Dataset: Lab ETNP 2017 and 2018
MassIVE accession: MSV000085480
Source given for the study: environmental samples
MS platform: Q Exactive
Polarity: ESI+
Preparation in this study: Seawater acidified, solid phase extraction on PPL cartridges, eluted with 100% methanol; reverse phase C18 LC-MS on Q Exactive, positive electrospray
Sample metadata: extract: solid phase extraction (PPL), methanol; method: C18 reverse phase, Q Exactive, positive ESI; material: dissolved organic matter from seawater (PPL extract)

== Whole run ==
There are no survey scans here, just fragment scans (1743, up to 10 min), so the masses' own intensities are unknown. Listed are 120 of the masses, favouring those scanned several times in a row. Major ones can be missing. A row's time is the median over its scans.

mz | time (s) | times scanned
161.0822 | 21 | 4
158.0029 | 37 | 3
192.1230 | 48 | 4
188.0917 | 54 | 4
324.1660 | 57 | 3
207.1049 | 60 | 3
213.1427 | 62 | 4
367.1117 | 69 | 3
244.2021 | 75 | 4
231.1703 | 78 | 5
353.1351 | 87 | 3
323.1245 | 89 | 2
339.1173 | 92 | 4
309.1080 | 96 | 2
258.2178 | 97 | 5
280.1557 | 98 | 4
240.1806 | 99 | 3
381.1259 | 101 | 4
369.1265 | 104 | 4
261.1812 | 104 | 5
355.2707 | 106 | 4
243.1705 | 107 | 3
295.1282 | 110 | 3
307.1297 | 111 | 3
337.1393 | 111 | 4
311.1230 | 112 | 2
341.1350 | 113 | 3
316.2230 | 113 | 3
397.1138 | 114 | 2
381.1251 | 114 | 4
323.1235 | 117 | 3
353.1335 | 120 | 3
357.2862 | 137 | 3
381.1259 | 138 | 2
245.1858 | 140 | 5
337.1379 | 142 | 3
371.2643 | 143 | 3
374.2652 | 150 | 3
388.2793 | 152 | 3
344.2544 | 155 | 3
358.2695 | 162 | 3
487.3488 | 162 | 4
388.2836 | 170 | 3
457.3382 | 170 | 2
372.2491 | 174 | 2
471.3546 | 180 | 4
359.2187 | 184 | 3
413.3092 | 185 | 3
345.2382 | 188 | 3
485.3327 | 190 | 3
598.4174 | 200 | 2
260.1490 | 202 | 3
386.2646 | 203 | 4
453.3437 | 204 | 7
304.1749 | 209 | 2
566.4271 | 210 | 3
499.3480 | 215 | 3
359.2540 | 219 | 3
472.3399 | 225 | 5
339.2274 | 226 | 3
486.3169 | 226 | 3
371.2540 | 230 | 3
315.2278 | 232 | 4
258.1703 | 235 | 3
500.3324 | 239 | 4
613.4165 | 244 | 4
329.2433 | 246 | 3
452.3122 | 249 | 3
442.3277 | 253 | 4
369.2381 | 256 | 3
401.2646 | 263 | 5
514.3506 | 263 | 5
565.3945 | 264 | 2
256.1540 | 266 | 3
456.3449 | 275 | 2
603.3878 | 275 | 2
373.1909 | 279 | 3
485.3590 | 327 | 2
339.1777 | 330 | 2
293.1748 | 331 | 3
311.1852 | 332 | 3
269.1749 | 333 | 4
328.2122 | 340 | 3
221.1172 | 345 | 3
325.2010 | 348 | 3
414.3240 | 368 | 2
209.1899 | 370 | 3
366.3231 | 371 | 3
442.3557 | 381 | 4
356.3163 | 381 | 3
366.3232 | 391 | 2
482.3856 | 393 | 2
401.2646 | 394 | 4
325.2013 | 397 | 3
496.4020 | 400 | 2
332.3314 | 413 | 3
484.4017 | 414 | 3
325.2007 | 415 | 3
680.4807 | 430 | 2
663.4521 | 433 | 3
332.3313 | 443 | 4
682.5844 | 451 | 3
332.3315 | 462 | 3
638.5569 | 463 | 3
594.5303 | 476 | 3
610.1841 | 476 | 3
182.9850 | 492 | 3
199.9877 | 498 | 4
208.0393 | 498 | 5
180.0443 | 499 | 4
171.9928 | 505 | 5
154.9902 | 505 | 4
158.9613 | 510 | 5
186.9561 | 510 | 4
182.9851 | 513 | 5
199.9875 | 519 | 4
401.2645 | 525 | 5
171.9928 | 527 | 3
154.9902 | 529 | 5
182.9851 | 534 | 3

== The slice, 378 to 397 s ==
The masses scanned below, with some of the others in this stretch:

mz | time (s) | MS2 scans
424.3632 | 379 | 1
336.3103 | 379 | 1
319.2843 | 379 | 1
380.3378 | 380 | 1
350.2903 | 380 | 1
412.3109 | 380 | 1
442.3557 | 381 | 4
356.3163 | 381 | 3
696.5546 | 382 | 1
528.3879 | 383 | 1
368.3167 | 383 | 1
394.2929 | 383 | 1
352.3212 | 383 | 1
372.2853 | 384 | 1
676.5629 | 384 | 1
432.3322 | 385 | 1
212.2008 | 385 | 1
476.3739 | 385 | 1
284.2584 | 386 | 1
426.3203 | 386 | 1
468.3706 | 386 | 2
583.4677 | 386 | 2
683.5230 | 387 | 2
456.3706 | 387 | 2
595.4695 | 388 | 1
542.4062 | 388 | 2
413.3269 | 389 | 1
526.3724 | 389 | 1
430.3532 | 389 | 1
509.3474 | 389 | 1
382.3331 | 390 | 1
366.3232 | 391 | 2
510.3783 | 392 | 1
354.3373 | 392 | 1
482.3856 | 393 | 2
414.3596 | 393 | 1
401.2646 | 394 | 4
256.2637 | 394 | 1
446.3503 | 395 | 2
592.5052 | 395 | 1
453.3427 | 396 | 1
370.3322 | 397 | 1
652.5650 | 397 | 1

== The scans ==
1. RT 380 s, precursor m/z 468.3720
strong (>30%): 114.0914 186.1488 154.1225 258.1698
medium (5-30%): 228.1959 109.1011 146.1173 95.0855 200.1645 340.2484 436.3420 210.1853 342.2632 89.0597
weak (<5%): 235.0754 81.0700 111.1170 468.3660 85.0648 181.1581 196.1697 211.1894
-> Fragments with one fitting formula: 154.1225 C9H16NO+, 114.0914 C6H12NO+, 109.1011 C8H13+, 95.0855 C7H11+, 89.0597 C4H9O2+. No confident formula. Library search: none.

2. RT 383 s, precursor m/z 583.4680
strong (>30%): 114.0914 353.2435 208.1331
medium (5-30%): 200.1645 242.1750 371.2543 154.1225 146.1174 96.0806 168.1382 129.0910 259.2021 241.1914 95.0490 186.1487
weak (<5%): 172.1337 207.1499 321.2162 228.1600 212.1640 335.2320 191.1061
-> Fragments with one fitting formula: 146.1174 C7H16NO2+, 129.0910 C7H13O2+, 114.0914 C6H12NO+, 96.0806 C6H10N+, 95.0490 C6H7O+. Candidate ion formulas, none certain: C33H63N2O6+, score 0.47. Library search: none.

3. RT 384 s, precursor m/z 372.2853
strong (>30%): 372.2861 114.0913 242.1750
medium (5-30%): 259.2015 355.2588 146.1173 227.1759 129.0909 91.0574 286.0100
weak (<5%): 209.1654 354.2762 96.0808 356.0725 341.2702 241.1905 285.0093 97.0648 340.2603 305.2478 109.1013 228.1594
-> C19H38N3O4+; most likely C19H37N3O4 as [M+H]+. No structure assigned.
Ranked candidates for C19H37N3O4 [M+H]+:
COC(=O)CCCCCNC(=O)CCCCCNC(=O)CCCCCN (in silico) 0.17
none of these 0.83
Annotated peaks:
372.2861 C19H38N3O4+ (precursor)
355.2588 C19H35N2O4+ loss of NH3
354.2762 C19H36N3O3+ loss of H2O
340.2603 C18H34N3O3+ loss of CH4O
259.2015 C13H27N2O3+
242.1750 C13H24NO3+
241.1905 C13H25N2O2+
227.1759 C12H23N2O2+
209.1654 C12H21N2O+
146.1173 C7H16NO2+
129.0909 C7H13O2+
114.0913 C6H12NO+
97.0648 C6H9O+
96.0808 C6H10N+

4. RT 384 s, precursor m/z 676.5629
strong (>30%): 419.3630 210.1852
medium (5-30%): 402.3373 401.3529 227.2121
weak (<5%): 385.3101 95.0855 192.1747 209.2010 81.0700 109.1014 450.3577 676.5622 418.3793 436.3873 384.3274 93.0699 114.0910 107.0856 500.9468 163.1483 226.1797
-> Candidate ion formulas, none certain: C40H74N3O5+, score 0.46. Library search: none.

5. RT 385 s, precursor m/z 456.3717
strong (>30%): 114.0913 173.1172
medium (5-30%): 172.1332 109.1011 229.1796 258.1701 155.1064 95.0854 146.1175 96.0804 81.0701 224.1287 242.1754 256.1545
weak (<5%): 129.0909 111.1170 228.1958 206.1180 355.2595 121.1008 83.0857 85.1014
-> Fragments with one fitting formula: 172.1332 C9H18NO2+, 146.1175 C7H16NO2+, 114.0913 C6H12NO+, 109.1011 C8H13+, 96.0804 C6H10N+, 95.0854 C7H11+, 81.0701 C6H9+. No confident formula. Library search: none.

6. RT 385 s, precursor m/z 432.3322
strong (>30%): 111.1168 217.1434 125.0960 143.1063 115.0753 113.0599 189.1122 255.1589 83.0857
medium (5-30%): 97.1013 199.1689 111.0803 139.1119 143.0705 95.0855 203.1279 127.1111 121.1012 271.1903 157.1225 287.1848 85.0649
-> Best ion formula, uncertain: C23H46NO6+.
Annotated peaks:
287.1848 C15H27O5+
271.1903 C15H27O4+
217.1434 C11H21O4+
203.1279 C10H19O4+
199.1689 C12H23O2+
189.1122 C9H17O4+
157.1225 C9H17O2+
143.1063 C8H15O2+
143.0705 C7H11O3+
139.1119 C9H15O+
127.1111 C8H15O+
125.0960 C8H13O+
121.1012 C9H13+
115.0753 C6H11O2+
113.0599 C6H9O2+
111.1168 C8H15+
111.0803 C7H11O+
97.1013 C7H13+
95.0855 C7H11+
85.0649 C5H9O+
83.0857 C6H11+

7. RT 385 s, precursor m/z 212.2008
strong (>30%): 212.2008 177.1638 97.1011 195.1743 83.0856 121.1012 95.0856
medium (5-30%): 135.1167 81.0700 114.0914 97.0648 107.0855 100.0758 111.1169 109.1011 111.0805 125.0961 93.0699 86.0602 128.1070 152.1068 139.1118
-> Ion formula C13H26NO+; adduct and structure open.
Annotated peaks:
212.2008 C13H26NO+ (precursor)
195.1743 C13H23O+ loss of NH3
177.1638 C13H21+ loss of H2O + NH3
139.1118 C9H15O+ loss of C4H11N
135.1167 C10H15+
128.1070 C7H14NO+ loss of C6H12
125.0961 C8H13O+ loss of C5H13N
114.0914 C6H12NO+ loss of C7H14
111.1169 C8H15+
111.0805 C7H11O+
109.1011 C8H13+
107.0855 C8H11+
100.0758 C5H10NO+
97.1011 C7H13+
97.0648 C6H9O+
95.0856 C7H11+
93.0699 C7H9+
86.0602 C4H8NO+
83.0856 C6H11+
81.0700 C6H9+

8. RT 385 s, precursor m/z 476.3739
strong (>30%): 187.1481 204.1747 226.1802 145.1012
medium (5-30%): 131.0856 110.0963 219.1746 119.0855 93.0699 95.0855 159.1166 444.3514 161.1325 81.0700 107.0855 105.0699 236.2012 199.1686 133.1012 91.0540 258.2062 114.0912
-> Ion formula C29H50NO4+; adduct and structure open.
Annotated peaks:
258.2062 C14H28NO3+
236.2012 C15H26NO+
226.1802 C13H24NO2+
219.1746 C15H23O+
204.1747 C14H22N+
199.1686 C12H23O2+
187.1481 C14H19+
161.1325 C12H17+
159.1166 C12H15+
145.1012 C11H13+
133.1012 C10H13+
131.0856 C10H11+
119.0855 C9H11+
114.0912 C6H12NO+
110.0963 C7H12N+
107.0855 C8H11+
105.0699 C8H9+
95.0855 C7H11+
93.0699 C7H9+
91.0540 C7H7+
81.0700 C6H9+

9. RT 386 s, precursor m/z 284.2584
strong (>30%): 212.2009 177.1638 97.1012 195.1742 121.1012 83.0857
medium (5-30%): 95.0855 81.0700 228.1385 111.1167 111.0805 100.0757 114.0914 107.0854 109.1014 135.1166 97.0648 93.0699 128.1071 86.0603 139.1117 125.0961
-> Best ion formula, uncertain: C17H34NO2+.
Annotated peaks:
212.2009 C13H26NO+ loss of C4H8O
195.1742 C13H23O+ loss of C4H11NO
139.1117 C9H15O+
135.1166 C10H15+
128.1071 C7H14NO+
125.0961 C8H13O+
121.1012 C9H13+
114.0914 C6H12NO+
111.1167 C8H15+
111.0805 C7H11O+
109.1014 C8H13+
107.0854 C8H11+
100.0757 C5H10NO+
97.1012 C7H13+
97.0648 C6H9O+
95.0855 C7H11+
93.0699 C7H9+
86.0603 C4H8NO+
83.0857 C6H11+
81.0700 C6H9+

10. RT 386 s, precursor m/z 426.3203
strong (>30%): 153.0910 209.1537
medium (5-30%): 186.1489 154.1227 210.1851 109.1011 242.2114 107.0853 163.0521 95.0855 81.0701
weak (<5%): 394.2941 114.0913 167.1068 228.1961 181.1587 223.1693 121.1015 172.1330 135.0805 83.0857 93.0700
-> Candidate ion formulas, none certain: C24H44NO5+, score 0.72. Under C24H44NO5+: fragments: 394.2941 C23H40NO4+, 242.2114 C14H28NO2+, 210.1851 C13H24NO+, 209.1537 C13H21O2+, 186.1489 C10H20NO2+, 154.1227 C9H16NO+, 153.0910 C9H13O2+, 109.1011 C8H13+, 107.0853 C8H11+, 95.0855 C7H11+, 81.0701 C6H9+. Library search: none.

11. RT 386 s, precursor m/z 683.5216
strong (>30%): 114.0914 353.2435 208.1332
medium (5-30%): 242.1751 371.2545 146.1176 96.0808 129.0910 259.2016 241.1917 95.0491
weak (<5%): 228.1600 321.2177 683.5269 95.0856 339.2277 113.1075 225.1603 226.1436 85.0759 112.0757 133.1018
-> Fragments with one fitting formula: 146.1176 C7H16NO2+, 129.0910 C7H13O2+, 114.0914 C6H12NO+, 96.0808 C6H10N+, 95.0491 C6H7O+. Candidate ion formulas, none certain: C38H71N2O8+, score 0.21. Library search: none.

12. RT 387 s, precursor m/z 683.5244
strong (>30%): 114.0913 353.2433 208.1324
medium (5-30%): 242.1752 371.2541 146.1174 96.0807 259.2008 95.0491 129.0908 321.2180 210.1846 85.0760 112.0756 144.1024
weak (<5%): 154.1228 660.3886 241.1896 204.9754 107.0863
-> Fragments with one fitting formula: 144.1024 C7H14NO2+, 114.0913 C6H12NO+, 112.0756 C6H10NO+, 96.0807 C6H10N+, 95.0491 C6H7O+, 85.0760 C4H9N2+. No confident formula. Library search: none.

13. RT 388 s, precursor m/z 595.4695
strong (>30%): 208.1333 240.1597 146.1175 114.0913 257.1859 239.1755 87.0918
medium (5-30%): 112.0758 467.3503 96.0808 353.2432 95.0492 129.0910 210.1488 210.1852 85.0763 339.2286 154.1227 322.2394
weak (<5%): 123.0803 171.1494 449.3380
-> Fragments with one fitting formula: 154.1227 C9H16NO+, 146.1175 C7H16NO2+, 129.0910 C7H13O2+, 114.0913 C6H12NO+, 112.0758 C6H10NO+, 96.0808 C6H10N+, 95.0492 C6H7O+, 87.0918 C4H11N2+, 85.0763 C4H9N2+. Candidate ion formulas, none certain: C34H63N2O6+, score 0.20. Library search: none.

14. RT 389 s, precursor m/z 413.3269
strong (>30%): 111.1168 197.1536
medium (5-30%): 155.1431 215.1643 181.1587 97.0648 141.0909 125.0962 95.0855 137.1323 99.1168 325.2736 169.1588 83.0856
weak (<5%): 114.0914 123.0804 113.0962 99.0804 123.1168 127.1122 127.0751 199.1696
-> Best ion formula, uncertain: C24H45O5+. This ion alone may not settle the call.
Annotated peaks:
325.2736 C20H37O3+ loss of C4H8O2
215.1643 C12H23O3+
197.1536 C12H21O2+
181.1587 C12H21O+
169.1588 C11H21O+
155.1431 C10H19O+
141.0909 C8H13O2+
137.1323 C10H17+
125.0962 C8H13O+
123.0804 C8H11O+
111.1168 C8H15+
99.1168 C7H15+
97.0648 C6H9O+
95.0855 C7H11+
83.0856 C6H11+

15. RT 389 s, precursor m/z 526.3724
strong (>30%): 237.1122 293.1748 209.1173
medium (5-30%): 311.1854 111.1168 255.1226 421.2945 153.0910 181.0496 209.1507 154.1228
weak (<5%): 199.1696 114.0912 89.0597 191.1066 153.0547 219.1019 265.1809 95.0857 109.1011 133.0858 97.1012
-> C29H52NO7+; most likely C29H48O7 as [M+NH4]+. No structure assigned.
Annotated peaks:
421.2945 C25H41O5+
311.1854 C17H27O5+
293.1748 C17H25O4+
255.1226 C13H19O5+
237.1122 C13H17O4+
209.1173 C12H17O3+
199.1696 C12H23O2+
191.1066 C12H15O2+
181.0496 C9H9O4+
154.1228 C9H16NO+
153.0910 C9H13O2+
153.0547 C8H9O3+
111.1168 C8H15+

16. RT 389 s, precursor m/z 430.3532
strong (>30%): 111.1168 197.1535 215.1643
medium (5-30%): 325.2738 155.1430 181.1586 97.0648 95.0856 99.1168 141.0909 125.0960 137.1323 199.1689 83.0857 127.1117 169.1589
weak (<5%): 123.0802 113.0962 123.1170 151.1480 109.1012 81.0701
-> Best ion formula, uncertain: C24H48NO5+.
Annotated peaks:
325.2738 C20H37O3+
215.1643 C12H23O3+
199.1689 C12H23O2+
197.1535 C12H21O2+
181.1586 C12H21O+
169.1589 C11H21O+
155.1430 C10H19O+
141.0909 C8H13O2+
137.1323 C10H17+
127.1117 C8H15O+
125.0960 C8H13O+
111.1168 C8H15+
99.1168 C7H15+
97.0648 C6H9O+
95.0856 C7H11+
83.0857 C6H11+

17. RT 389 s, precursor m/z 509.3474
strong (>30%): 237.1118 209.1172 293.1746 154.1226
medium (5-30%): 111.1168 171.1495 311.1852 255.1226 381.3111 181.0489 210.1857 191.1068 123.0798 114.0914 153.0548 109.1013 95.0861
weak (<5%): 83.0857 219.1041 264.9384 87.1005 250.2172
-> Comes out with scan 15, and together they fit one molecule, C29H48O7, as [M+NH4]+ there and [M+H]+ here. That would make the ion C29H49O7+.
Annotated peaks:
311.1852 C17H27O5+
293.1746 C17H25O4+
255.1226 C13H19O5+
237.1118 C13H17O4+
209.1172 C12H17O3+
191.1068 C12H15O2+
181.0489 C9H9O4+
153.0548 C8H9O3+
123.0798 C8H11O+
111.1168 C8H15+
109.1013 C8H13+
95.0861 C7H11+
83.0857 C6H11+

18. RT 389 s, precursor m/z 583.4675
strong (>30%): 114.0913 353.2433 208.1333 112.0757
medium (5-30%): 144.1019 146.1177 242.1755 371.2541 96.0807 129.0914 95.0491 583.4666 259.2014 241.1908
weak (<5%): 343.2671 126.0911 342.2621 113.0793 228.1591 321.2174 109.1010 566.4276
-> Fragments with one fitting formula: 146.1177 C7H16NO2+, 144.1019 C7H14NO2+, 129.0914 C7H13O2+, 114.0913 C6H12NO+, 112.0757 C6H10NO+, 96.0807 C6H10N+, 95.0491 C6H7O+. Candidate ion formulas, none certain: C33H63N2O6+, score 0.47. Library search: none.

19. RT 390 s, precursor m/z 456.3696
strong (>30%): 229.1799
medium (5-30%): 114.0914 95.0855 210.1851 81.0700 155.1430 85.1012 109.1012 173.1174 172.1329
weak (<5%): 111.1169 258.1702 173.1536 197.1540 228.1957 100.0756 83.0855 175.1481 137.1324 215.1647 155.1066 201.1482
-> Ion formula C26H50NO5+; adduct and structure open.
Annotated peaks:
258.1702 C13H24NO4+
229.1799 C13H25O3+
210.1851 C13H24NO+
173.1174 C9H17O3+
172.1329 C9H18NO2+
155.1430 C10H19O+
111.1169 C8H15+
109.1012 C8H13+
95.0855 C7H11+
85.1012 C6H13+
81.0700 C6H9+

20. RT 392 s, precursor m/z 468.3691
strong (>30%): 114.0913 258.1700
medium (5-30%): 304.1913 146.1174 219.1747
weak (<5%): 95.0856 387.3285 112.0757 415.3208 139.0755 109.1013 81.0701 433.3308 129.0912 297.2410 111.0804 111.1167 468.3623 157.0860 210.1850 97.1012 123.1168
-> Best ion formula, uncertain: C27H50NO5+.
Ranked candidates for C27H49NO5 [M+H]+:
CCCCCCCCCCCCCC(CC1OC(=O)C1CCCCCC)OC(=O)CNC=O 0.09
CCCCCCCCCCCCCC(CC1OC(=O)C1CC)OC(=O)C(CC(C)C)NC=O 0.05
CCCCCCCCCC(CC1OC(=O)C1CCCCCC)OC(=O)C(CC(C)C)NC=O 0.04
CCCCCCCCCCCC(CC1OC(=O)C1CCCC)OC(=O)C(CC(C)C)NC=O 0.04
none of these 0.78
Annotated peaks:
258.1700 C13H24NO4+
219.1747 C15H23O+
146.1174 C7H16NO2+
114.0913 C6H12NO+
95.0856 C7H11+

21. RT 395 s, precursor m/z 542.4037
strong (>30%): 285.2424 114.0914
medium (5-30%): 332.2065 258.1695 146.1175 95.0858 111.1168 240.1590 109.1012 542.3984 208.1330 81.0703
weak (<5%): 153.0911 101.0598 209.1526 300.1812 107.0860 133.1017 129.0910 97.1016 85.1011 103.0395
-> Candidate ion formulas, none certain: C30H56NO7+, score 0.57. Under C30H56NO7+: assigned product ions: 332.2065 C16H30NO6+, 285.2424 C17H33O3+, 258.1695 C13H24NO4+, 240.1590 C13H22NO3+, 209.1526 C13H21O2+, 208.1330 C12H18NO2+, 153.0911 C9H13O2+, 146.1175 C7H16NO2+, 114.0914 C6H12NO+, 111.1168 C8H15+, 109.1012 C8H13+, 101.0598 C5H9O2+, 95.0858 C7H11+, 81.0703 C6H9+. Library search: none.

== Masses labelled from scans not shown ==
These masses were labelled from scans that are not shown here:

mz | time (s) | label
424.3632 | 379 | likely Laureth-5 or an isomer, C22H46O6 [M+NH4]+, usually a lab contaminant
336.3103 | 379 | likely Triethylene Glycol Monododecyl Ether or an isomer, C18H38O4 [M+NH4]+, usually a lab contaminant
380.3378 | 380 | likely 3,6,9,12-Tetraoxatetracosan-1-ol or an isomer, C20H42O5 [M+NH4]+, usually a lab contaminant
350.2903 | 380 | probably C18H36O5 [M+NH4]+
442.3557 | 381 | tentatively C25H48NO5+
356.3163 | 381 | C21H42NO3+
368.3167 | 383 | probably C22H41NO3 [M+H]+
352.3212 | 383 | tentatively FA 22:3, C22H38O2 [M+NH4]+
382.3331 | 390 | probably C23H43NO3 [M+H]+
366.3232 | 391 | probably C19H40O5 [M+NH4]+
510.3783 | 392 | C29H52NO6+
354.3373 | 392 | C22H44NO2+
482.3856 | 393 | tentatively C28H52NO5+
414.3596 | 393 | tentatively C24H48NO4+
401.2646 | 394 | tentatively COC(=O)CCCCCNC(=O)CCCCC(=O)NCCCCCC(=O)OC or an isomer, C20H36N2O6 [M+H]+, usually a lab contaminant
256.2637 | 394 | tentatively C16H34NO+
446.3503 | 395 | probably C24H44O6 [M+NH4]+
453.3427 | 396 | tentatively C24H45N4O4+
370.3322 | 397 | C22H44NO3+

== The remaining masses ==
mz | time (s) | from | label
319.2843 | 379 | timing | probably [M+H]+ of the molecule that gives 336.3103 (likely Triethylene Glycol Monododecyl Ether or an isomer), usually a lab contaminant
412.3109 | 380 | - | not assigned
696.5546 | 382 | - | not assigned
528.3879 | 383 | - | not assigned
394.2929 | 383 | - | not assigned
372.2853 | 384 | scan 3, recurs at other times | probably C19H37N3O4 [M+H]+ (perhaps background, or a peak's tail)
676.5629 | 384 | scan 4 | not assigned
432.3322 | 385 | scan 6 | tentatively C23H46NO6+
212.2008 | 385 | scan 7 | C13H26NO+
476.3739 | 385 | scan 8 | C29H50NO4+
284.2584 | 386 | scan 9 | tentatively C17H34NO2+
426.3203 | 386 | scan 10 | not assigned
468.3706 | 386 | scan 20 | tentatively C27H50NO5+
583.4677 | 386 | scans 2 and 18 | not assigned
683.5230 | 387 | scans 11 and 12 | not assigned
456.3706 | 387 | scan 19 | C26H50NO5+
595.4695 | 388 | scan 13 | not assigned
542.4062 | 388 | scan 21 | not assigned
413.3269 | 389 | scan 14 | tentatively C24H45O5+
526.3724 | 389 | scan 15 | probably C29H48O7 [M+NH4]+
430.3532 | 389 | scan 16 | tentatively C24H48NO5+
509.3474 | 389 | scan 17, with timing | probably [M+H]+ of the molecule that gives 526.3724 (C29H48O7)
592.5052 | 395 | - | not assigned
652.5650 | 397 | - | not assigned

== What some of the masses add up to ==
- At 379 s, 2 masses probably come from one molecule, likely Triethylene Glycol Monododecyl Ether or an isomer (C18H38O4), usually a lab contaminant: 336.3103 [M+NH4]+ and 319.2843 [M+H]+.
- At 389 s, 2 masses probably come from one molecule, C29H48O7: 526.3724 [M+NH4]+ and 509.3474 [M+H]+.